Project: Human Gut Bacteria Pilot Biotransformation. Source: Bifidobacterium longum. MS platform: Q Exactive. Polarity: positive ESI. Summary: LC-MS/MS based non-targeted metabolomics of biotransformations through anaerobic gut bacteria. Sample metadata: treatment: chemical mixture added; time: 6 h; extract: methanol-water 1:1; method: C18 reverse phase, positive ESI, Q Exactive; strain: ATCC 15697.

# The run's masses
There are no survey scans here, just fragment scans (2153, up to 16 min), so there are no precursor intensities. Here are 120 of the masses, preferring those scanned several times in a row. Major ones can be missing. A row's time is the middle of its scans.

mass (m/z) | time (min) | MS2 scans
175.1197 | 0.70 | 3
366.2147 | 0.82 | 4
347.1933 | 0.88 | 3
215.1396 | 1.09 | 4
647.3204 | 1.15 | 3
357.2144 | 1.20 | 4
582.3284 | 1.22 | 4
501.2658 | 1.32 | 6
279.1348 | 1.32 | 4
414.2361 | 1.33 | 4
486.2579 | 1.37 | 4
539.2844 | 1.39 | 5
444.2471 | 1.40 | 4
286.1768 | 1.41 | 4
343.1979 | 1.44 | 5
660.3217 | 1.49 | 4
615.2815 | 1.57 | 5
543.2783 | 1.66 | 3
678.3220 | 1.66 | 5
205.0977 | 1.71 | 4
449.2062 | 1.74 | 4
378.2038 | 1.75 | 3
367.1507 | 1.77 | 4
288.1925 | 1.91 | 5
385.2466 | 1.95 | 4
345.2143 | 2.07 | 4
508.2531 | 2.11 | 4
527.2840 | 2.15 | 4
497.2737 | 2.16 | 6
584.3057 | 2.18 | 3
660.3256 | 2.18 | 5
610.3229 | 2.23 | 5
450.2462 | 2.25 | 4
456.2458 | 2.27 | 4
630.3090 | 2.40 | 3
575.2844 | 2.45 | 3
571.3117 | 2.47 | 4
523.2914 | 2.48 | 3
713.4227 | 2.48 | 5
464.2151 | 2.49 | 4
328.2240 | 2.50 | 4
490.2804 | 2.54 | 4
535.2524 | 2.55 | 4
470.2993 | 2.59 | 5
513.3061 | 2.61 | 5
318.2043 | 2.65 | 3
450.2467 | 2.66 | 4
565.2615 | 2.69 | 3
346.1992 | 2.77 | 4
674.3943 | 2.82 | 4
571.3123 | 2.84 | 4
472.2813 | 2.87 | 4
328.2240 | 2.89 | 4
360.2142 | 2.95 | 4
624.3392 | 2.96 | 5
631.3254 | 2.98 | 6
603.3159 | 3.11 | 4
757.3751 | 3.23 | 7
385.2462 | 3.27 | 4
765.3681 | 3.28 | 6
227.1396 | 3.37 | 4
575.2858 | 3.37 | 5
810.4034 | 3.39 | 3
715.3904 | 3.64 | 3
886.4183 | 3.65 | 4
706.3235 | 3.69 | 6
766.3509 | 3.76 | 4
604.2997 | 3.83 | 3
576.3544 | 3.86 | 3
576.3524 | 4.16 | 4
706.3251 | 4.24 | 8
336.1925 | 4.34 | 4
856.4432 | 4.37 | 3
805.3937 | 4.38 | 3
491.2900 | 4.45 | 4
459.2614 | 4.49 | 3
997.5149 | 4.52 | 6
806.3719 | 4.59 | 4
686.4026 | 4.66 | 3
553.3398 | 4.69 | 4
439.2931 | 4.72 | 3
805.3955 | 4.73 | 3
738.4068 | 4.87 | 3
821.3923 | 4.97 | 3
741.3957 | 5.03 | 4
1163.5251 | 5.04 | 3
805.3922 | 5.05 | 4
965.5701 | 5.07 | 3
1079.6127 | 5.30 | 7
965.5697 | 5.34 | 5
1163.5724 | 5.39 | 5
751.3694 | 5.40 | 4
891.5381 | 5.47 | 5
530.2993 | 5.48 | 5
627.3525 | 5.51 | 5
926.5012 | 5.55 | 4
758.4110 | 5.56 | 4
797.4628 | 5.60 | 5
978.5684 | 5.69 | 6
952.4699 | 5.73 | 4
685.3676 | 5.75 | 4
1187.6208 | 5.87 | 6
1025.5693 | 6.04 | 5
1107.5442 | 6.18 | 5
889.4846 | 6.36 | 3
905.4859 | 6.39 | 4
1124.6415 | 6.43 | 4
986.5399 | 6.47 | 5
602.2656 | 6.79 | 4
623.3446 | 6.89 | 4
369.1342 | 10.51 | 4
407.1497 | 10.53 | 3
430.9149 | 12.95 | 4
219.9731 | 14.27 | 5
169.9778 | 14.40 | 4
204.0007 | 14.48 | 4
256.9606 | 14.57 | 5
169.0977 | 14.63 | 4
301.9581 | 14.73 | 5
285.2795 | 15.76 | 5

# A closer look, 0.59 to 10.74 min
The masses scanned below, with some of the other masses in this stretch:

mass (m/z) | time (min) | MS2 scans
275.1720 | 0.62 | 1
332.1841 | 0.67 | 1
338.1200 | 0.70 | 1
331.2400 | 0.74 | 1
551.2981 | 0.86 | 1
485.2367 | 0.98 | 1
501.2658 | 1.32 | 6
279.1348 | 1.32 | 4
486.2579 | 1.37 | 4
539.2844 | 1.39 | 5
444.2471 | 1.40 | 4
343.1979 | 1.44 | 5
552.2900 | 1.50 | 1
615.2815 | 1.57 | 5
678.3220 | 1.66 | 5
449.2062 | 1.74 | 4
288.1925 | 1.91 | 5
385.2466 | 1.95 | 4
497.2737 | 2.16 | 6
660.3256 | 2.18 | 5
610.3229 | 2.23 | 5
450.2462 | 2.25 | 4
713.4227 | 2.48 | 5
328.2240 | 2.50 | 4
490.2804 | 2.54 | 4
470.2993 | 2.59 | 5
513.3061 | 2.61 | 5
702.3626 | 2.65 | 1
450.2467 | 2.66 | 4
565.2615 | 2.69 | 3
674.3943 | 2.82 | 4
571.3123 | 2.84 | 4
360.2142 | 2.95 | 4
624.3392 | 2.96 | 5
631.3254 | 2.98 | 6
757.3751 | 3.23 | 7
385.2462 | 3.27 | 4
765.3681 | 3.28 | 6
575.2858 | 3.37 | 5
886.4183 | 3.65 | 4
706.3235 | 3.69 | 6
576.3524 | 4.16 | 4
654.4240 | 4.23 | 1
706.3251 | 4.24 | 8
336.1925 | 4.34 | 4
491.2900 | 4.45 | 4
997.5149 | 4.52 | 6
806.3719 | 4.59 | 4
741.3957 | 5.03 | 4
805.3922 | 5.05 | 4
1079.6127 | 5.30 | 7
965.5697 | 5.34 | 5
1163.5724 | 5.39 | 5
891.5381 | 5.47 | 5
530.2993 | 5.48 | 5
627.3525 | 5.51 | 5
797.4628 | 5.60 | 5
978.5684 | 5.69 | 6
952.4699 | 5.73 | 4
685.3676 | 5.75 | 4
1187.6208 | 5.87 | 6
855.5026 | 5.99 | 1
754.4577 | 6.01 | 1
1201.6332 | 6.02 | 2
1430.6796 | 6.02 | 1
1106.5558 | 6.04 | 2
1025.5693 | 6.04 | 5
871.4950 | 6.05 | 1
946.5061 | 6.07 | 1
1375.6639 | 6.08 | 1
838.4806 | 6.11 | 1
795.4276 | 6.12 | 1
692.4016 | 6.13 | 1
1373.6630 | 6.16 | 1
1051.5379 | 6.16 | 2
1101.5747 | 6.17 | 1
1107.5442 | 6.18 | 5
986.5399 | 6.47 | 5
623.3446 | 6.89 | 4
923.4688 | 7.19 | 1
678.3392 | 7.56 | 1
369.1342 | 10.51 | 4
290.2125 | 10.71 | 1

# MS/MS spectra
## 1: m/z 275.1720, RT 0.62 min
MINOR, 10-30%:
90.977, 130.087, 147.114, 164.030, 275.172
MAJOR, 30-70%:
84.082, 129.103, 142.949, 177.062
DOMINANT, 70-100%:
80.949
Ion formula probably C11H23N4O4+. Another ion of the same compound would help confirm this.

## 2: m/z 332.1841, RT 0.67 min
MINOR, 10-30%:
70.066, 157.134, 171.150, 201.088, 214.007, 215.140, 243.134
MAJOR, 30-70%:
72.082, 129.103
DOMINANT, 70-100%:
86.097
Fragments with one fitting formula: 171.150 C9H19N2O+, 157.134 C8H17N2O+, 129.103 C6H13N2O+, 86.097 C5H12N+, 72.082 C4H10N+. Commonly read as 86.097 (leucine or isoleucine immonium), though other structures fit. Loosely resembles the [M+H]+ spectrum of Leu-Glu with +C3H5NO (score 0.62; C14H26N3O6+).

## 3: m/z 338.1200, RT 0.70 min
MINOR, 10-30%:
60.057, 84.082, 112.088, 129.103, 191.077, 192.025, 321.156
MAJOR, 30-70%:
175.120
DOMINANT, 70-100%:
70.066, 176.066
Losses from the precursor: C6H10O5 to 176.066. Fragments with one fitting formula: 129.103 C6H13N2O+, 112.088 C5H10N3+, 84.082 C5H10N+, 70.066 C4H8N+. Commonly read as 84.082 (lysine or pipecolate immonium), 70.066 (proline immonium), though other structures fit.

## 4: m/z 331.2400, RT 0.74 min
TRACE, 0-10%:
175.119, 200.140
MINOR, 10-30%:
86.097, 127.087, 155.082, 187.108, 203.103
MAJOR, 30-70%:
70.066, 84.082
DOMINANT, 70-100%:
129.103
Fragments with one fitting formula: 155.082 C7H11N2O2+, 129.103 C6H13N2O+, 127.087 C6H11N2O+, 86.097 C5H12N+, 84.082 C5H10N+, 70.066 C4H8N+. Commonly read as 84.082 (lysine or pipecolate immonium), 70.066 (proline immonium), though other structures fit. Candidate ion formulas, none certain: C20H31N2O2+ 0.10.

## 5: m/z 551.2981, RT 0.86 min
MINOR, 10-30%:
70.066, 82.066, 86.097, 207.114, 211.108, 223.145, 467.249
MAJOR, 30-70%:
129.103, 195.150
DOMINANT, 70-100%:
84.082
Fragments with one fitting formula: 129.103 C6H13N2O+, 86.097 C5H12N+, 84.082 C5H10N+, 82.066 C5H8N+. Commonly read as 86.097 (leucine or isoleucine immonium), 84.082 (lysine or pipecolate immonium), though other structures fit.

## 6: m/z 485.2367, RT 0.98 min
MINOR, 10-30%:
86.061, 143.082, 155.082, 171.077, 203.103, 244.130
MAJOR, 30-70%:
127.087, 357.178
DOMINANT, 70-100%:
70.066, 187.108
Likely formula C20H32N6O8 ([M+H]+, ion C20H33N6O8+). Estimated probability 0.77. Likely class: Polypeptides.
Peaks: 357.178 = C15H25N4O6+ (C5H8N2O2 lost) | 244.130 = C10H18N3O4+ | 203.103 = C8H15N2O4+ | 187.108 = C8H15N2O3+ | 171.077 = C7H11N2O3+ | 155.082 = C7H11N2O2+ | 143.082 = C6H11N2O2+ | 127.087 = C6H11N2O+ | 86.061 = C4H8NO+ | 70.066 = C4H8N+

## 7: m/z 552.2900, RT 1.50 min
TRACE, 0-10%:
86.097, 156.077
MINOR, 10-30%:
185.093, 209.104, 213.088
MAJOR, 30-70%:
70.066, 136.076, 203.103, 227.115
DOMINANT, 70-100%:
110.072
Fragments with one fitting formula: 136.076 C8H10NO+, 110.072 C5H8N3+, 86.097 C5H12N+. Commonly read as 136.076 (tyrosine immonium), 110.072 (histidine immonium), though other structures fit.

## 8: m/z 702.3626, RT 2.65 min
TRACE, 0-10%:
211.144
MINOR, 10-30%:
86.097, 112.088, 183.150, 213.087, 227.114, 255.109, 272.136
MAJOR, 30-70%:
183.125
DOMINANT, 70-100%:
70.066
Fragments with one fitting formula: 112.088 C5H10N3+, 86.097 C5H12N+. Commonly read as 86.097 (leucine or isoleucine immonium), though other structures fit.

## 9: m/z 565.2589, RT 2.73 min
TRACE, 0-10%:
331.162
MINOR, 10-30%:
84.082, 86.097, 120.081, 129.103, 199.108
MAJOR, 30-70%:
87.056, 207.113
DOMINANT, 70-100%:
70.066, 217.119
Fragments with one fitting formula: 129.103 C6H13N2O+, 120.081 C8H10N+, 87.056 C3H7N2O+, 86.097 C5H12N+, 84.082 C5H10N+, 70.066 C4H8N+. Commonly read as 120.081 (phenylalanine immonium), 70.066 (proline immonium), though other structures fit.

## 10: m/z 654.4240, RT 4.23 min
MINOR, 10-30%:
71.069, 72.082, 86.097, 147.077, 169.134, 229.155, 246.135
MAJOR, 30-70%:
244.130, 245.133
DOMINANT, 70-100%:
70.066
Fragments with one fitting formula: 169.134 C9H17N2O+, 147.077 C5H11N2O3+, 86.097 C5H12N+, 72.082 C4H10N+.

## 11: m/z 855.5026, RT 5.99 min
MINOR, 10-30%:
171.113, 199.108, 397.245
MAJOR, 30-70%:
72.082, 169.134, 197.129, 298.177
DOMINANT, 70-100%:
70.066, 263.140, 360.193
Tentatively CC(C)C(NC(=O)C(NC(=O)C1CCCN1C(=O)C(N)C(C)O)C(C)C)C(=O)NC(C(=O)N1CCCC1C(=O)N1CCCC1C(=O)NC(Cc1ccccc1)C(=O)O)C(C)C or a related isomer (C43H66N8O10, [M+H]+). Estimated probability 0.51. Likely class: Polypeptides.
Peaks: 360.193 = C19H26N3O4+ | 298.177 = C14H24N3O4+ | 263.140 = C14H19N2O3+ | 199.108 = C9H15N2O3+ | 197.129 = C10H17N2O2+ | 171.113 = C8H15N2O2+ | 169.134 = C9H17N2O+ | 72.082 = C4H10N+ | 70.066 = C4H8N+

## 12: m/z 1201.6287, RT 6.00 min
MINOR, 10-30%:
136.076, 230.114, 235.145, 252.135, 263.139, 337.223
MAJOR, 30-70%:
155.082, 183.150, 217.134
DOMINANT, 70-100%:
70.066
Tentatively CCC(C)C(NC(=O)C1CCCN1C(=O)CNC(=O)C1CCCN1C(=O)C(Cc1ccccc1)NC(=O)C1CCCN1C(=O)C(N)Cc1ccc(O)cc1)C(=O)N1CCCC1C(=O)NC(CC(N)=O)C(=O)NC(CO)C(=O)NC(CC(C)C)C(=O)O or a related isomer (C59H84N12O15, [M+H]+). Estimated probability 0.52.
Peaks: 263.139 = C14H19N2O3+ | 252.135 = C12H18N3O3+ | 235.145 = C13H19N2O2+ | 230.114 = C9H16N3O4+ | 217.134 = C13H17N2O+ | 183.150 = C10H19N2O+ | 155.082 = C7H11N2O2+ | 136.076 = C8H10NO+ | 70.066 = C4H8N+

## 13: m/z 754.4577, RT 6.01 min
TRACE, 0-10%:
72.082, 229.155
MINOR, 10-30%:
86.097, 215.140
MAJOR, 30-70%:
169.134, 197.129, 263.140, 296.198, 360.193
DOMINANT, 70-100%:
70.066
Fragments with one fitting formula: 169.134 C9H17N2O+, 86.097 C5H12N+, 72.082 C4H10N+.

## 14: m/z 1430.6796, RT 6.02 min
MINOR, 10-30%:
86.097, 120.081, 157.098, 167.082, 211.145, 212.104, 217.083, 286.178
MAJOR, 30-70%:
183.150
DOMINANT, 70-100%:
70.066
Fragments with one fitting formula: 167.082 C8H11N2O2+, 157.098 C7H13N2O2+, 120.081 C8H10N+, 86.097 C5H12N+. Commonly read as 120.081 (phenylalanine immonium), though other structures fit.

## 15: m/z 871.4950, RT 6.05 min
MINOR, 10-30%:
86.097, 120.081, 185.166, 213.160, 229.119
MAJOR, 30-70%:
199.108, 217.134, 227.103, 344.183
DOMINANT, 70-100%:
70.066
Ion formula probably C43H67N8O11+. Estimated probability 0.89.
Peaks: 344.183 = C15H26N3O6+ | 229.119 = C10H17N2O4+ | 227.103 = C10H15N2O4+ | 217.134 = C13H17N2O+ | 213.160 = C11H21N2O2+ | 199.108 = C9H15N2O3+ | 185.166 = C10H21N2O+ | 120.081 = C8H10N+ | 86.097 = C5H12N+ | 70.066 = C4H8N+

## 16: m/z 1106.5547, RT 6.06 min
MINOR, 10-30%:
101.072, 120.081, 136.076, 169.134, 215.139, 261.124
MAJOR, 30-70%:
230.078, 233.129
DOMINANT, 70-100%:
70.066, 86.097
Ion formula probably C53H76N11O15+. Estimated probability 0.71.
Peaks: 261.124 = C14H17N2O3+ | 233.129 = C13H17N2O2+ | 230.078 = C8H12N3O5+ | 215.139 = C10H19N2O3+ | 169.134 = C9H17N2O+ | 136.076 = C8H10NO+ | 120.081 = C8H10N+ | 101.072 = C4H9N2O+ | 86.097 = C5H12N+ | 70.066 = C4H8N+

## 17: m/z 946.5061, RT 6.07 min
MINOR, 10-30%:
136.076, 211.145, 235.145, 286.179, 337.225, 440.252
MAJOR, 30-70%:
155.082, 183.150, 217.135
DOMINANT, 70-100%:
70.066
Likely formula C48H67N9O11 ([M+H]+, ion C48H68N9O11+). This scan alone may not settle the call. Estimated probability 0.72.
Peaks: 337.225 = C17H29N4O3+ | 286.179 = C14H20N7+ | 235.145 = C13H19N2O2+ | 217.135 = C13H17N2O+ | 211.145 = C11H19N2O2+ | 183.150 = C10H19N2O+ | 155.082 = C7H11N2O2+ | 136.076 = C8H10NO+ | 70.066 = C4H8N+

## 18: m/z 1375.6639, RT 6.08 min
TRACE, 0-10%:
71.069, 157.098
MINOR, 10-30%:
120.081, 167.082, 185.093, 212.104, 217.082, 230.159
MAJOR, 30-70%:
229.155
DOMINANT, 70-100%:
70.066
Fragments with one fitting formula: 167.082 C8H11N2O2+, 157.098 C7H13N2O2+, 120.081 C8H10N+. Commonly read as 120.081 (phenylalanine immonium), though other structures fit.

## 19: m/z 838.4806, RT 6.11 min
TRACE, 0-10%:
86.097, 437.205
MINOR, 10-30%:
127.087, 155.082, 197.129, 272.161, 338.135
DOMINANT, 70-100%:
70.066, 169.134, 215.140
Fragments with one fitting formula: 169.134 C9H17N2O+, 155.082 C7H11N2O2+, 127.087 C6H11N2O+, 86.097 C5H12N+.

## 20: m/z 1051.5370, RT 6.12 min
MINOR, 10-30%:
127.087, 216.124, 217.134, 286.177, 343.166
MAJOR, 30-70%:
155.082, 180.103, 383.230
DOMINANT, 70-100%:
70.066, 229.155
Ion formula probably C52H75N8O15+. Estimated probability 0.81. Likely class: Carboxylic acids and derivatives.
Peaks: 343.166 = C19H23N2O4+ | 286.177 = C13H24N3O4+ | 229.155 = C11H21N2O3+ | 217.134 = C13H17N2O+ | 216.124 = C10H18NO4+ | 180.103 = C10H14NO2+ | 155.082 = C7H11N2O2+ | 127.087 = C6H11N2O+ | 70.066 = C4H8N+

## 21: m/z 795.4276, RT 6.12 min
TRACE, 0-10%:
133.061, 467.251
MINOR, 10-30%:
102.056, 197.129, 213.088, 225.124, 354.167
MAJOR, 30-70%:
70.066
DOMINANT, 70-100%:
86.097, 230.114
Likely formula C36H58N8O12 ([M+H]+, ion C36H59N8O12+). Estimated probability 0.89.
Peaks: 354.167 = C16H24N3O6+ | 230.114 = C9H16N3O4+ | 225.124 = C11H17N2O3+ | 213.088 = C9H13N2O4+ | 197.129 = C10H17N2O2+ | 133.061 = C4H9N2O3+ | 102.056 = C4H8NO2+ | 86.097 = C5H12N+ | 70.066 = C4H8N+

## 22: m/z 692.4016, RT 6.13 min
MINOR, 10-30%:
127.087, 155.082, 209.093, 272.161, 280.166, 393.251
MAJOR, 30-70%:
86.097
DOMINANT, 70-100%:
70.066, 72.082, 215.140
Likely formula C33H53N7O9 ([M+H]+, ion C33H54N7O9+). Estimated probability 0.74.
Candidates, with the chance of each: CC(C)CC(NC(=O)C(NC(=O)C1CCCN1C(=O)C1CCC(=O)N1)C(C)C)C(=O)NCC(=O)N1CCCC1C(=O)NC(C(=O)O)C(C)C as [M+H]+ (in silico) 0.11 | CC(C)CC(NC(=O)C(NC(=O)C1CCCN1C(=O)C(N)CCC(=O)O)C(C)C)C(=O)NCC(=O)N1CCCC1C(=O)NC(C(=O)O)C(C)C as [M+H-H2O]+ 0.03 | CCC(C)C(NC(=O)C(NC(=O)C1CCCN1C(=O)C1CCC(=O)N1)C(C)C)C(=O)NCC(=O)N1CCCC1C(=O)NC(C(=O)O)C(C)C as [M+H]+ (in silico) 0.03 | something else 0.83
Peaks: 280.166 = C14H22N3O3+ | 272.161 = C12H22N3O4+ | 215.140 = C10H19N2O3+ | 209.093 = C10H13N2O3+ | 155.082 = C7H11N2O2+ | 127.087 = C6H11N2O+ | 86.097 = C5H12N+ | 72.082 = C4H10N+ | 70.066 = C4H8N+

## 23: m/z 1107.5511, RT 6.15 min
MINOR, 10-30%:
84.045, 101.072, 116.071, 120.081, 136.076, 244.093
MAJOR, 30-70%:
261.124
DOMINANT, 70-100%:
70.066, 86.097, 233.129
Fragments with one fitting formula: 136.076 C8H10NO+, 120.081 C8H10N+, 116.071 C5H10NO2+, 101.072 C4H9N2O+, 86.097 C5H12N+, 84.045 C4H6NO+. Commonly read as 136.076 (tyrosine immonium), 120.081 (phenylalanine immonium), 84.045 (glutamate or glutamine fragment), though other structures fit.

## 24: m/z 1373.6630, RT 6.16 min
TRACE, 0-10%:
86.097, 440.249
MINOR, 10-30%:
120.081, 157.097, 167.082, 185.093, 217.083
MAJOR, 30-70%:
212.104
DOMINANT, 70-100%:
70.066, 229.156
Fragments with one fitting formula: 167.082 C8H11N2O2+, 157.097 C7H13N2O2+, 120.081 C8H10N+, 86.097 C5H12N+. Commonly read as 120.081 (phenylalanine immonium), though other structures fit.

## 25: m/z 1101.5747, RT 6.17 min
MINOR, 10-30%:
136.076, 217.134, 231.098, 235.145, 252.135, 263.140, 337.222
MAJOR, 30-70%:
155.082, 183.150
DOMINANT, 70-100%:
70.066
Fragments with one fitting formula: 155.082 C7H11N2O2+, 136.076 C8H10NO+. Commonly read as 136.076 (tyrosine immonium), though other structures fit.

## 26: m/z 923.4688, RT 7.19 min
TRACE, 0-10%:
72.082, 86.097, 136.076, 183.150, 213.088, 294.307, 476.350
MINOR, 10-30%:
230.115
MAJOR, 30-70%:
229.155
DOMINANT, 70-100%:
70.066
Ion formula probably C49H63N8O10+. Estimated probability 0.61.
Peaks: 229.155 = C11H21N2O3+ | 213.088 = C9H13N2O4+ | 183.150 = C10H19N2O+ | 136.076 = C8H10NO+ | 86.097 = C5H12N+ | 72.082 = C4H10N+ | 70.066 = C4H8N+

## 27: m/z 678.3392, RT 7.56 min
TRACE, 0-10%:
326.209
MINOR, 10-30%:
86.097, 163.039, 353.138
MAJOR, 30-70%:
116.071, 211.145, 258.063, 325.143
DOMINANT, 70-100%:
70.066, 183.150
Fragments with one fitting formula: 116.071 C5H10NO2+, 86.097 C5H12N+. Commonly read as 86.097 (leucine or isoleucine immonium), though other structures fit.

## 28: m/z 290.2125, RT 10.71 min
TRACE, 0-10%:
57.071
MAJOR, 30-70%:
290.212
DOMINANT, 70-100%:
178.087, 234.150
Likely formula C18H27NO2 ([M+H]+, ion C18H28NO2+). Estimated probability 0.87.
Candidates for C18H27NO2 [M+H]+, with the chance of each: 1-(3,5-ditert-butyl-4-hydroxyphenyl)pyrrolidin-2-one, CC(C)(C)c1cc(N2CCCC2=O)cc(C(C)(C)C)c1O 0.13 | something else 0.87
Peaks: 290.212 = precursor | 234.150 = C14H20NO2+ (C4H8 lost) | 178.087 = C10H12NO2+ (C8H16 lost) | 57.071 = C4H9+

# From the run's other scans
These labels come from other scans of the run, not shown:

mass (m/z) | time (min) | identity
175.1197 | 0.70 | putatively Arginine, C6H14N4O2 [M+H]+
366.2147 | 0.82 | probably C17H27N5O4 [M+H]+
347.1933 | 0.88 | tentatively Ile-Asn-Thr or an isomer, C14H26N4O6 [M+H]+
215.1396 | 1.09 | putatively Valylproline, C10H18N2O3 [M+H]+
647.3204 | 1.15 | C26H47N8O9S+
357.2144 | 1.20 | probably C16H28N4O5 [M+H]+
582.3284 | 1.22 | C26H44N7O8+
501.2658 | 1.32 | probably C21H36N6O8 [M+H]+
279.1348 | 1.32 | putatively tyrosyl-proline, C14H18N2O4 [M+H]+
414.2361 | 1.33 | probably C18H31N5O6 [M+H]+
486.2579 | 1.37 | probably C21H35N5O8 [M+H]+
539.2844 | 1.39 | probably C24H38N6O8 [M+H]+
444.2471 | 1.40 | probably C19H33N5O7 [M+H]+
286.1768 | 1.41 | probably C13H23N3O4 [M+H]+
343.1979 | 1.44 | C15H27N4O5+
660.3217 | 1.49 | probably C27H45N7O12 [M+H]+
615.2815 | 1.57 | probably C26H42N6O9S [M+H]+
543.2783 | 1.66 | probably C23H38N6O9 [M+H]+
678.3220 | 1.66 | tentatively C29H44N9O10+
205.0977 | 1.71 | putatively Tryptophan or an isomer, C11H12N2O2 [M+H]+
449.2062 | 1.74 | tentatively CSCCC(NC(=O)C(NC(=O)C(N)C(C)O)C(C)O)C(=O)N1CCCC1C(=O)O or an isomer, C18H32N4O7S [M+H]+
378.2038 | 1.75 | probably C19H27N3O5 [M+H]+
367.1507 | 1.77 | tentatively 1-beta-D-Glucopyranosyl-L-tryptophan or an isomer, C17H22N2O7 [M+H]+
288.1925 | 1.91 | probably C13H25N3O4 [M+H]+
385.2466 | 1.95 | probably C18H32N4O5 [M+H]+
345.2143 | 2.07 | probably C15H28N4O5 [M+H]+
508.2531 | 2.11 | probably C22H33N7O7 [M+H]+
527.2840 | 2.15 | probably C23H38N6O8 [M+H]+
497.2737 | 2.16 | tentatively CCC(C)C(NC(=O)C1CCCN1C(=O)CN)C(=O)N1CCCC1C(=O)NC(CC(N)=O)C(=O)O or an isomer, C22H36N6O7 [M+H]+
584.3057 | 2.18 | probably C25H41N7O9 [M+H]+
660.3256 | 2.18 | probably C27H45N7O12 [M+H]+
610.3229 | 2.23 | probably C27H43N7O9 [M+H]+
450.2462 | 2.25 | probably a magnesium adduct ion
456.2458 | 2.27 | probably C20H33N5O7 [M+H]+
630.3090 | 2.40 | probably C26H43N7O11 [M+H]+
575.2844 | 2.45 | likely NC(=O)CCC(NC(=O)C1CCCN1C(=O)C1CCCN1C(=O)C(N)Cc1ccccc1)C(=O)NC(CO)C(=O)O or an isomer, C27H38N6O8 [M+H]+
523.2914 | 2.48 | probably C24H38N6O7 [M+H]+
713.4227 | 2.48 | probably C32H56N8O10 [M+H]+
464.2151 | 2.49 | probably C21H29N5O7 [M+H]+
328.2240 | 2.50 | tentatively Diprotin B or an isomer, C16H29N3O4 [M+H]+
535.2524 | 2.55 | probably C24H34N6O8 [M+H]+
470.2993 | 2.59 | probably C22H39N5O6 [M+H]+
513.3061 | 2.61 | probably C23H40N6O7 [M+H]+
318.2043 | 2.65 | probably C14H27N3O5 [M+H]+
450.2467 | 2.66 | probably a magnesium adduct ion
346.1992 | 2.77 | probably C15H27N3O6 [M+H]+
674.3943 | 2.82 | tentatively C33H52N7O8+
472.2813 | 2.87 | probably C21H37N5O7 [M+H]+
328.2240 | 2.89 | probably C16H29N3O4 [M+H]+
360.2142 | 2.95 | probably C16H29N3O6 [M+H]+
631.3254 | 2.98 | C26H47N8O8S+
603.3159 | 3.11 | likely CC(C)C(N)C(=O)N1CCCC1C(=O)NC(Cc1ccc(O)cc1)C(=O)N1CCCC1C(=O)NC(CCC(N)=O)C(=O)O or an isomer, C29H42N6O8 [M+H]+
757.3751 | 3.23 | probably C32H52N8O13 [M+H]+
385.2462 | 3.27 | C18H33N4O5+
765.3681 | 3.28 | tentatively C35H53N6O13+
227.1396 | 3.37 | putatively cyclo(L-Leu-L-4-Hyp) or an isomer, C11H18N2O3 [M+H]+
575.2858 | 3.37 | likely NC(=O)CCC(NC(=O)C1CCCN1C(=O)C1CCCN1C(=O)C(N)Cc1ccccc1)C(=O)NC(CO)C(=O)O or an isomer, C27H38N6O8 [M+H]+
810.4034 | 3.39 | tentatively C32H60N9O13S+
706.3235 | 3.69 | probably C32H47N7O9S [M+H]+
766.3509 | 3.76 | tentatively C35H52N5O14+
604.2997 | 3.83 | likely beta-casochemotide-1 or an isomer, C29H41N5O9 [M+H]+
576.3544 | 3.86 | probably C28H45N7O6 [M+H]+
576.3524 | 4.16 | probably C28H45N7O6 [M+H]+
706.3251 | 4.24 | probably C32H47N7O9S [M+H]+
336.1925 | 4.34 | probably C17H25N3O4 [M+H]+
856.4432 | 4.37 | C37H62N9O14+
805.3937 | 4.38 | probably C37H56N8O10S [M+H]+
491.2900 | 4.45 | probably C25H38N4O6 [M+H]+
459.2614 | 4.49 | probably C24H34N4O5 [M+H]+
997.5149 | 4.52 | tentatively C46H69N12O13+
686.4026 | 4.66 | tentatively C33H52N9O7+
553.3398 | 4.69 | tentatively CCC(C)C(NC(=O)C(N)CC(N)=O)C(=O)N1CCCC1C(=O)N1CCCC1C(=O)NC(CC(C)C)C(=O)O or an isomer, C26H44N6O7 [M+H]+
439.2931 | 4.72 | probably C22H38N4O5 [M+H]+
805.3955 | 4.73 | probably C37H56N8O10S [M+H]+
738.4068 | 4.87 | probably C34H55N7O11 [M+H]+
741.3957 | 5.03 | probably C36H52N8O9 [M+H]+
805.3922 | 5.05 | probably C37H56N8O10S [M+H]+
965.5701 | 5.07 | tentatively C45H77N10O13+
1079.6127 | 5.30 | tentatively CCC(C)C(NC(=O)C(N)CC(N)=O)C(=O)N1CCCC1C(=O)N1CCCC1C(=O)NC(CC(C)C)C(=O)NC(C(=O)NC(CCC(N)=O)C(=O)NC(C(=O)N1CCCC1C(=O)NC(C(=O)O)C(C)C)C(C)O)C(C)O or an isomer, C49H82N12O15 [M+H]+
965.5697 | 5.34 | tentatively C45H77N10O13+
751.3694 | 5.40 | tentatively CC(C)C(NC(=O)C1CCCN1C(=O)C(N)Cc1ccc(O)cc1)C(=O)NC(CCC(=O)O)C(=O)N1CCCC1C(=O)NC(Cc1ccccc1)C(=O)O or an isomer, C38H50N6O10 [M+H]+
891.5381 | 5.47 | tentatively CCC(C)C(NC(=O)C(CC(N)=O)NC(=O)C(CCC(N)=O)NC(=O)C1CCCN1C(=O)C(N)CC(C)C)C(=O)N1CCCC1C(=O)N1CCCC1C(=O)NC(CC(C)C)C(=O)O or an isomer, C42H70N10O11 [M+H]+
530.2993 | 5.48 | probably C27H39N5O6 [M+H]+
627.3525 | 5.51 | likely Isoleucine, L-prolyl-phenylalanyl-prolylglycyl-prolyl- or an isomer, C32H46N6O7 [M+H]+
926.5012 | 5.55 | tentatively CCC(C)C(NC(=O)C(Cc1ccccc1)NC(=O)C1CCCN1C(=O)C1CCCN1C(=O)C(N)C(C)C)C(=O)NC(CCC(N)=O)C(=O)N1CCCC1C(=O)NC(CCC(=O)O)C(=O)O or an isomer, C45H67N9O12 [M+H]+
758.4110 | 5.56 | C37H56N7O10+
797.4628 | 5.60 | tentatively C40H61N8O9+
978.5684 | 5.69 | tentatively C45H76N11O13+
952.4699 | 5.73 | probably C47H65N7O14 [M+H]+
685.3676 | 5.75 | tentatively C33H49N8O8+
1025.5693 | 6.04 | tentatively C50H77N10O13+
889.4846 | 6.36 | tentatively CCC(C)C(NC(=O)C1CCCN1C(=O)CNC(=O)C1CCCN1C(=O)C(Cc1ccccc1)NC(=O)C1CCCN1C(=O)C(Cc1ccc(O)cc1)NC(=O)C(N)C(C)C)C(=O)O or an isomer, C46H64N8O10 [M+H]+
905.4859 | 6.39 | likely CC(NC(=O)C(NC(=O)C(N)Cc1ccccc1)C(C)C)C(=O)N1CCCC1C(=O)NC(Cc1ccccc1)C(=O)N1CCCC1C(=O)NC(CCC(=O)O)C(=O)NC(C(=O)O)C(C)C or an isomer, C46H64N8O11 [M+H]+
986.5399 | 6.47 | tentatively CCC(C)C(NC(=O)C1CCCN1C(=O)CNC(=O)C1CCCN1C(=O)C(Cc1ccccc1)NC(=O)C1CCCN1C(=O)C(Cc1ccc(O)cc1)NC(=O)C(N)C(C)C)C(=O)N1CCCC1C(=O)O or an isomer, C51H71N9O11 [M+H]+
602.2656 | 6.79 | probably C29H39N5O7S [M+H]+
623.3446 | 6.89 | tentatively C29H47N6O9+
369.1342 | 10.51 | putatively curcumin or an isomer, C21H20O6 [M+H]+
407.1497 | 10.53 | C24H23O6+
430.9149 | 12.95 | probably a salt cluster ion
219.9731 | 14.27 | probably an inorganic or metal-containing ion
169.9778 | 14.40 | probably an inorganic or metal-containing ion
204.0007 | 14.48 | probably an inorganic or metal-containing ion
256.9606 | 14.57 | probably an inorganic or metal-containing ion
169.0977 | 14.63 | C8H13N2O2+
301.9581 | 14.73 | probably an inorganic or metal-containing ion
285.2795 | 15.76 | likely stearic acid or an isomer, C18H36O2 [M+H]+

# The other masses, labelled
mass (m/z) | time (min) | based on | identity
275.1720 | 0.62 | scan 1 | tentatively C11H23N4O4+
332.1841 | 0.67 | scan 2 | unlabelled
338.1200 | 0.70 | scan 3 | unlabelled
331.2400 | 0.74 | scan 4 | unlabelled
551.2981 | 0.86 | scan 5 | unlabelled
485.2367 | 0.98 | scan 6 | probably C20H32N6O8 [M+H]+
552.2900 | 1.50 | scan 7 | unlabelled
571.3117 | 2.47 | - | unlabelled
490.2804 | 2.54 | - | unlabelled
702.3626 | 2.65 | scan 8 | unlabelled
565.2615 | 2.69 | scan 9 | unlabelled
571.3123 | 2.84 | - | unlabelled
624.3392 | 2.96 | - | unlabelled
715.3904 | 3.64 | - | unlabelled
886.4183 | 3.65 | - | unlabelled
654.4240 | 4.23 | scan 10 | unlabelled
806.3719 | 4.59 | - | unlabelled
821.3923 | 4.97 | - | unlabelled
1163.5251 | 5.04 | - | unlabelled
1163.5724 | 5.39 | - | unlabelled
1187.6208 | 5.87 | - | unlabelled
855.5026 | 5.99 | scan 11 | tentatively CC(C)C(NC(=O)C(NC(=O)C1CCCN1C(=O)C(N)C(C)O)C(C)C)C(=O)NC(C(=O)N1CCCC1C(=O)N1CCCC1C(=O)NC(Cc1ccccc1)C(=O)O)C(C)C or an isomer, C43H66N8O10 [M+H]+
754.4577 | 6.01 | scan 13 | unlabelled
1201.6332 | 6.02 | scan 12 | tentatively CCC(C)C(NC(=O)C1CCCN1C(=O)CNC(=O)C1CCCN1C(=O)C(Cc1ccccc1)NC(=O)C1CCCN1C(=O)C(N)Cc1ccc(O)cc1)C(=O)N1CCCC1C(=O)NC(CC(N)=O)C(=O)NC(CO)C(=O)NC(CC(C)C)C(=O)O or an isomer, C59H84N12O15 [M+H]+
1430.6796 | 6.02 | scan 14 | unlabelled
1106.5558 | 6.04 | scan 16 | tentatively C53H76N11O15+
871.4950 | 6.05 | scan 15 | tentatively C43H67N8O11+
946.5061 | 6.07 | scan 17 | probably C48H67N9O11 [M+H]+
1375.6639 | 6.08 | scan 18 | unlabelled
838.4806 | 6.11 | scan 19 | unlabelled
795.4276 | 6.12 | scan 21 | probably C36H58N8O12 [M+H]+
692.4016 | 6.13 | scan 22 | probably C33H53N7O9 [M+H]+
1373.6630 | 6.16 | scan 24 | unlabelled
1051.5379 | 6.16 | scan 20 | tentatively C52H75N8O15+
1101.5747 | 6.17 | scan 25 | unlabelled
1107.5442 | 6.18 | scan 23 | unlabelled
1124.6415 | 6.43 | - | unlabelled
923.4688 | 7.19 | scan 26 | tentatively C49H63N8O10+
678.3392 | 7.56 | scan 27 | unlabelled
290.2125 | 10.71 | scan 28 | probably C18H27NO2 [M+H]+